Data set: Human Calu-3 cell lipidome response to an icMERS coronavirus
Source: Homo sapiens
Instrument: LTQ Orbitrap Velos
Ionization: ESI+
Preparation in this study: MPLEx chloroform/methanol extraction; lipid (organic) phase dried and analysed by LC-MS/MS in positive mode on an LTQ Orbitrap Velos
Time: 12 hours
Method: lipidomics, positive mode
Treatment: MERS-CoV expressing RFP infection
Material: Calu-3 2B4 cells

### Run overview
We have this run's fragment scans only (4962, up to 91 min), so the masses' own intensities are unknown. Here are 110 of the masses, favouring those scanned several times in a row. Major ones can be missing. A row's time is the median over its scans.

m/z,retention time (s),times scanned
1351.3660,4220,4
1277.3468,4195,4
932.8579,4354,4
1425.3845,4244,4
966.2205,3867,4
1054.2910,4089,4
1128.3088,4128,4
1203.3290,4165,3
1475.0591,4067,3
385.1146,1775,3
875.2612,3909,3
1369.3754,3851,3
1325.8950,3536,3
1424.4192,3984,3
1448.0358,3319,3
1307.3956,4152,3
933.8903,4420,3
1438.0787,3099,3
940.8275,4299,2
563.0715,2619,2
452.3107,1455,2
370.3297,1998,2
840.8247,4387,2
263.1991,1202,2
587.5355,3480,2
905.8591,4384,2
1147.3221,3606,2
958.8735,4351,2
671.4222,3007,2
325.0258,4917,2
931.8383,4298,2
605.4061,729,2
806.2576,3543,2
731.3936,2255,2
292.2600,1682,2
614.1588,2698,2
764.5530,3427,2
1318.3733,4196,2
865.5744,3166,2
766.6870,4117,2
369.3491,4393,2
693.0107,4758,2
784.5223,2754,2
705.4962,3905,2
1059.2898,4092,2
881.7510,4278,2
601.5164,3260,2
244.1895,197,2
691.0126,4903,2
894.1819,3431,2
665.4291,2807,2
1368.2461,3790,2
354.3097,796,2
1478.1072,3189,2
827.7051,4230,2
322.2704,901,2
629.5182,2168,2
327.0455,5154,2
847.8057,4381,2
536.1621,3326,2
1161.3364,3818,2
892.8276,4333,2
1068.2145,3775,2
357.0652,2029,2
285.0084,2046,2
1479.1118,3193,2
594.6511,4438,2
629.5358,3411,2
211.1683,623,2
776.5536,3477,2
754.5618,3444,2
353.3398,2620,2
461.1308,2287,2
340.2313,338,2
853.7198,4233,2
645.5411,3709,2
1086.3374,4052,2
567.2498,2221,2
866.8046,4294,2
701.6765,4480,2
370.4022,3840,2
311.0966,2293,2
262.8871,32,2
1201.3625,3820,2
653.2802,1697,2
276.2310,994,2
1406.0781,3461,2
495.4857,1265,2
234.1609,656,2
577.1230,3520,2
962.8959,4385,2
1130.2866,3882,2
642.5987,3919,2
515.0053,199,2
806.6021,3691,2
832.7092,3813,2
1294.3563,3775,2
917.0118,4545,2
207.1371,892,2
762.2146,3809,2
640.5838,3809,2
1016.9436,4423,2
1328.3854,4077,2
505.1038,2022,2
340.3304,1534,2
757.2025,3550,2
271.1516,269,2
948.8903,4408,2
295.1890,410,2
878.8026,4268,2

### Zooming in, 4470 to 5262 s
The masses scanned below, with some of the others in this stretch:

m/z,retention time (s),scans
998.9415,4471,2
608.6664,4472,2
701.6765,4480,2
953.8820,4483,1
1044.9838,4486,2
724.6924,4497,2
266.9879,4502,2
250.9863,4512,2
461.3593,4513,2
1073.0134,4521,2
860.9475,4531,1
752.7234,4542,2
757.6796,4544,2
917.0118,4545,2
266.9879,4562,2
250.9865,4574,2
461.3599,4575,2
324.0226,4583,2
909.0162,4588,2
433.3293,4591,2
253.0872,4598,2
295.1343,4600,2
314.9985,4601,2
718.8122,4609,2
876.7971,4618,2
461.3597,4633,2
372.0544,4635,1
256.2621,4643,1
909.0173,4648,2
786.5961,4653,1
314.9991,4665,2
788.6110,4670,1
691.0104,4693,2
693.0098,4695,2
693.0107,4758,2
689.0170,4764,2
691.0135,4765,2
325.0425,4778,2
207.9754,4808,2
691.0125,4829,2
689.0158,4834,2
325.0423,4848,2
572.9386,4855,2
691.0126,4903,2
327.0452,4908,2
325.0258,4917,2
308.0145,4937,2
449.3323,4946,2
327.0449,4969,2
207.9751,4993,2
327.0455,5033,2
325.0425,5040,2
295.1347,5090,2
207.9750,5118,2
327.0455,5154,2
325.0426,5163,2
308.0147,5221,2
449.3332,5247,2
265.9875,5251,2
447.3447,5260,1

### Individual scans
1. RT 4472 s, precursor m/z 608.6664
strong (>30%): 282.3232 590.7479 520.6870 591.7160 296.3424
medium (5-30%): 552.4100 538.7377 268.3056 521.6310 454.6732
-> Composition C41H86NO+; not identified further. A better scan would help confirm this.

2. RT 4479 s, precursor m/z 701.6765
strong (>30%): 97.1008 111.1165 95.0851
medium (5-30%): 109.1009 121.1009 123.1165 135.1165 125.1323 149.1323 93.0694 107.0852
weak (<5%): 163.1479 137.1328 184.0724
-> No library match. Candidate ion formulas, none certain: C47H89O3+, score 0.88. Top candidate: [M+H]+ of C47H88O3. Assuming C47H89O3+: fragment formulas: 149.1323 C11H17+, 135.1165 C10H15+, 125.1323 C9H17+, 123.1165 C9H15+, 121.1009 C9H13+, 111.1165 C8H15+, 109.1009 C8H13+, 107.0852 C8H11+, 97.1008 C7H13+, 95.0851 C7H11+, 93.0694 C7H9+.

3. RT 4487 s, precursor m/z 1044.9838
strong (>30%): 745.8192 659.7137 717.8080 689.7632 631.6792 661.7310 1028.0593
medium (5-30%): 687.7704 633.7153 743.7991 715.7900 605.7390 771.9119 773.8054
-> Tentative composition C67H130NO6+.

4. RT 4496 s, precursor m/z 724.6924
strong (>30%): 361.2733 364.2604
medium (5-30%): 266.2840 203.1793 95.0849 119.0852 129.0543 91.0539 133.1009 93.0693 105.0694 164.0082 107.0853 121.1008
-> Tentative composition C49H90NO2+. A better scan would help confirm this.

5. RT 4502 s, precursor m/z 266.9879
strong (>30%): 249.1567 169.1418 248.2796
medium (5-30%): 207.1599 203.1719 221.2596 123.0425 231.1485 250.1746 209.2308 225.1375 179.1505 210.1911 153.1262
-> Reads as inorganic or metal-containing ion. A better scan would help confirm this.

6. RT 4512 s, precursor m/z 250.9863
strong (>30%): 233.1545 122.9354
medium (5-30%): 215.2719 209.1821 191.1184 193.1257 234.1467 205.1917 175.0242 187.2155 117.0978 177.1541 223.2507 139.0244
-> Reads as inorganic or metal-containing ion. A better scan would help confirm this.

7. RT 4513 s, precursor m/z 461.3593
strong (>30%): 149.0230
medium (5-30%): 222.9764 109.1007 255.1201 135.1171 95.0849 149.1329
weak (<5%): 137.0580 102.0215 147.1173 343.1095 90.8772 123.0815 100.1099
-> Ion C29H49O4+, likely [M+H]+ of C29H48O4; structure open. A better scan would help confirm this.
Peaks: 95.0849: C7H11+ | 109.1007: C8H13+ | 135.1171: C10H15+ | 149.0230: C8H5O3+ | 149.1329: C11H17+
Structure candidates for C29H48O4 [M+H]+, most likely first: 1-O-decyl 2-O-undecyl benzene-1,2-dicarboxylate, CCCCCCCCCCCOC(=O)c1ccccc1C(=O)OCCCCCCCCCC, p=9% | 2-henicosoxycarbonylbenzoic acid, CCCCCCCCCCCCCCCCCCCCCOC(=O)c1ccccc1C(=O)O, p=5% | not listed, p=86%

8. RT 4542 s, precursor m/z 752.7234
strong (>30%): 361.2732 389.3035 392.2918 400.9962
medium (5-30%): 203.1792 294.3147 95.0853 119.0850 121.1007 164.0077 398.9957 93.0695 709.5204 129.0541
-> Tentative composition C51H94NO2+. A better scan would help confirm this.

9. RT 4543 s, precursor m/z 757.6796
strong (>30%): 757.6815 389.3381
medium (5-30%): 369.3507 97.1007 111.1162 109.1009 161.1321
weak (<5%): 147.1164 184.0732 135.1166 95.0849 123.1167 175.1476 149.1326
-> Probably CE 24:1, C51H90O2, as [M+Na]+.
Peaks: 95.0849: C7H11+ | 97.1007: C7H13+ | 109.1009: C8H13+ | 111.1162: C8H15+ | 123.1167: C9H15+ | 135.1166: C10H15+ | 147.1164: C11H15+ | 149.1326: C11H17+ | 161.1321: C12H17+ | 175.1476: C13H19+ | 369.3507: C27H45+ | 389.3381: C24H46NaO2+ | 757.6815: C51H90NaO2+ (precursor)

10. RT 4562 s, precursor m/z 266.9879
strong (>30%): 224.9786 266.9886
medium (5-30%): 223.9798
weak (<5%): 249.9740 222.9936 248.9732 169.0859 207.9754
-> Reads as inorganic or metal-containing ion.

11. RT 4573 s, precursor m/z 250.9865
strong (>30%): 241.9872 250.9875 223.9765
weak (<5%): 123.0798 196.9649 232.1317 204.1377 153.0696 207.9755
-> Reads as inorganic or metal-containing ion.

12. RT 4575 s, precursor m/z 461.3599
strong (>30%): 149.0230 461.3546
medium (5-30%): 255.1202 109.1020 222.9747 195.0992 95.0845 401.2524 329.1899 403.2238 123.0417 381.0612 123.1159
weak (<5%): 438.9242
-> Tentative composition C29H49O4+. A better scan would help confirm this.
Peaks: 95.0845: C7H11+ | 109.1020: C8H13+ | 123.1159: C9H15+ | 149.0230: C8H5O3+
Structure candidates for C29H48O4 [M+H]+, most likely first: 1-O-decyl 2-O-undecyl benzene-1,2-dicarboxylate, CCCCCCCCCCCOC(=O)c1ccccc1C(=O)OCCCCCCCCCC, p=11% | 1-O-decyl 2-O-(9-methyldecyl) benzene-1,2-dicarboxylate, CCCCCCCCCCOC(=O)c1ccccc1C(=O)OCCCCCCCCC(C)C, p=5% | 2-O-(8-methylnonyl) 1-O-undecyl benzene-1,2-dicarboxylate, CCCCCCCCCCCOC(=O)c1ccccc1C(=O)OCCCCCCCC(C)C, p=3% | not listed, p=81%

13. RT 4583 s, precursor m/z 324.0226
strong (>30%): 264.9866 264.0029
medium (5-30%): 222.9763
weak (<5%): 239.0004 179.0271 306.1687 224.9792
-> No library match. Candidate ion formulas, none certain: C11H12NNaO7P+, score 0.49; C6H16NO10P2+, score 0.15. Mass differences fit C2H4O2 to 264.0029.

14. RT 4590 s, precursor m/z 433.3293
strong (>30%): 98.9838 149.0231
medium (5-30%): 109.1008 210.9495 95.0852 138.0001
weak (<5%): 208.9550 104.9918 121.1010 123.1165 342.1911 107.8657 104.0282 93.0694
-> Tentative composition C27H45O4+.

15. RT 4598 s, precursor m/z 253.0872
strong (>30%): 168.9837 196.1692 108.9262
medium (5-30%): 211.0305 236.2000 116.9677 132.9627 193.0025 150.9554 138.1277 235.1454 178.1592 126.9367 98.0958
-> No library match. Formula: undetermined.

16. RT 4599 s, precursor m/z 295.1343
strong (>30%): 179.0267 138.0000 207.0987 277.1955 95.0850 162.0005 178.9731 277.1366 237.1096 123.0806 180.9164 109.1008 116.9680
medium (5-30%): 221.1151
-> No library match. Formula: undetermined. Small ions: 123.0806 C8H11O+, 109.1008 C8H13+, 95.0850 C7H11+.

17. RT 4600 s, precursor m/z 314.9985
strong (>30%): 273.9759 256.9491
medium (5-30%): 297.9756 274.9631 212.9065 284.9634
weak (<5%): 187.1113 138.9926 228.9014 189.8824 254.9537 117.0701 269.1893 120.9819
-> Reads as inorganic or metal-containing ion.

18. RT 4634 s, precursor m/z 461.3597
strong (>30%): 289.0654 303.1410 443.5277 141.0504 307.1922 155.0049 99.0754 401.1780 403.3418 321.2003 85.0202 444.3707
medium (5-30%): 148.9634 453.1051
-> Tentative composition C29H49O4+. A better scan would help confirm this. Some main peaks are unassigned, so the spectrum may be mixed.

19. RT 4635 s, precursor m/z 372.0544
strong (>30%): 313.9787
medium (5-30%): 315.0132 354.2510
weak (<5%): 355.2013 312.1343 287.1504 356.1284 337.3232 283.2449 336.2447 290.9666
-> Reads as inorganic or metal-containing ion.

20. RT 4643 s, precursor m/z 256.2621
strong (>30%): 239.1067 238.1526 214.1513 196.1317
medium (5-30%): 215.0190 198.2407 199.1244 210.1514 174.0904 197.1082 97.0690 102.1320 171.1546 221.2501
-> Tentative composition C16H34NO+. Some main peaks are unassigned, so the spectrum may be mixed.

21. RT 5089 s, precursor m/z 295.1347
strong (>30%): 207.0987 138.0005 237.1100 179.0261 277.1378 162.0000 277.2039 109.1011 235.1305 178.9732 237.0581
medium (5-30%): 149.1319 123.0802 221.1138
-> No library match. Formula: undetermined. Small ions: 149.1319 C11H17+, 123.0802 C8H11O+, 109.1011 C8H13+.

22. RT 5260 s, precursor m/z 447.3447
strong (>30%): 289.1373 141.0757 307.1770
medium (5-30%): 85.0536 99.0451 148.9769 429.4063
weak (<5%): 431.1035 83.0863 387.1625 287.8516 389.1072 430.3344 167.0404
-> Tentative composition C28H47O4+. The call may need more than this one scan. Some main peaks are unassigned, so the spectrum may be mixed.

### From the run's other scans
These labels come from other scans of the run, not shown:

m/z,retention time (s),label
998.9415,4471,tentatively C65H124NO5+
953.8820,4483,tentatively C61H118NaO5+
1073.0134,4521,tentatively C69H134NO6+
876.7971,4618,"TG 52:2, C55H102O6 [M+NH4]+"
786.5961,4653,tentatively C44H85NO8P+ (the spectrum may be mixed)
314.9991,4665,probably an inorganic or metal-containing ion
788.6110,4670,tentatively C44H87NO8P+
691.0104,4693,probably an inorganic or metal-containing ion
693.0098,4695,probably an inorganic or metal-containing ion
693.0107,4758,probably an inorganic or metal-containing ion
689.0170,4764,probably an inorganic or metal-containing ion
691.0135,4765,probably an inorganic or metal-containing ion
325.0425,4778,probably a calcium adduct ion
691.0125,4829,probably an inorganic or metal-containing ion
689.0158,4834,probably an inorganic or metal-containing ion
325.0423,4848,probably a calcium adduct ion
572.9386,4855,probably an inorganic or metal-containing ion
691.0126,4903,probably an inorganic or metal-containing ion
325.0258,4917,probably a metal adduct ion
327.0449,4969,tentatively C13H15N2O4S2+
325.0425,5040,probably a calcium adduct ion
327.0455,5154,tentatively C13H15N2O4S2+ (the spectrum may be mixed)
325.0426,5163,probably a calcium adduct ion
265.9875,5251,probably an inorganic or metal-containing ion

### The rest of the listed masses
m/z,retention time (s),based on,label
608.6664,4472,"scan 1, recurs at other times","probably C41H86NO+ (perhaps background, or a peak's tail)"
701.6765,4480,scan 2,not assigned
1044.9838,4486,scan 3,tentatively C67H130NO6+
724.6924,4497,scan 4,tentatively C49H90NO2+
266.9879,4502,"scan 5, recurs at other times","probably an inorganic or metal-containing ion (perhaps background, or a peak's tail)"
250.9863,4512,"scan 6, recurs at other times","probably an inorganic or metal-containing ion (perhaps background, or a peak's tail)"
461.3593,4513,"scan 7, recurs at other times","probably C29H48O4 [M+H]+ (perhaps background, or a peak's tail)"
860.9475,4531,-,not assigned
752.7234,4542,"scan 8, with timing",probably [M+NH4]+ of the molecule that gives 757.6796 (likely CE 24:1)
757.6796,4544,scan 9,"likely CE 24:1, C51H90O2 [M+Na]+"
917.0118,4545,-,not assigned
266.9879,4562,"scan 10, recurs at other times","probably an inorganic or metal-containing ion (perhaps background, or a peak's tail)"
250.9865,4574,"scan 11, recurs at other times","probably an inorganic or metal-containing ion (perhaps background, or a peak's tail)"
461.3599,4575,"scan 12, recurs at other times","tentatively C29H49O4+ (perhaps background, or a peak's tail)"
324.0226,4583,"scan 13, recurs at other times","not assigned (perhaps background, or a peak's tail)"
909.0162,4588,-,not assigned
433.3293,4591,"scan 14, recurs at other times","tentatively C27H45O4+ (perhaps background, or a peak's tail)"
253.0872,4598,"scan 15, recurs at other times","not assigned (perhaps background, or a peak's tail)"
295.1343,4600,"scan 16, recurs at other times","not assigned (perhaps background, or a peak's tail)"
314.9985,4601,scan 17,probably an inorganic or metal-containing ion
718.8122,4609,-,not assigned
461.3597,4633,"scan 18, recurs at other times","tentatively C29H49O4+ (the spectrum may be mixed) (perhaps background, or a peak's tail)"
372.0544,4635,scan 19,probably an inorganic or metal-containing ion
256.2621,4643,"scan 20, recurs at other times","tentatively C16H34NO+ (the spectrum may be mixed) (perhaps background, or a peak's tail)"
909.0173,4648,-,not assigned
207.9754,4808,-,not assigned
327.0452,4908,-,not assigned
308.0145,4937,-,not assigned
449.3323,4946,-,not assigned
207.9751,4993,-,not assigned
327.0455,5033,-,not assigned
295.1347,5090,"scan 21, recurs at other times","not assigned (perhaps background, or a peak's tail)"
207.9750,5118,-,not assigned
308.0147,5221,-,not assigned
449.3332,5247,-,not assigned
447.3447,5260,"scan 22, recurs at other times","tentatively C28H47O4+ (the spectrum may be mixed) (perhaps background, or a peak's tail)"

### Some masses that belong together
- At 4544 s, 2 masses probably come from one molecule, likely CE 24:1 (C51H90O2): 757.6796 [M+Na]+ and 752.7234 [M+NH4]+.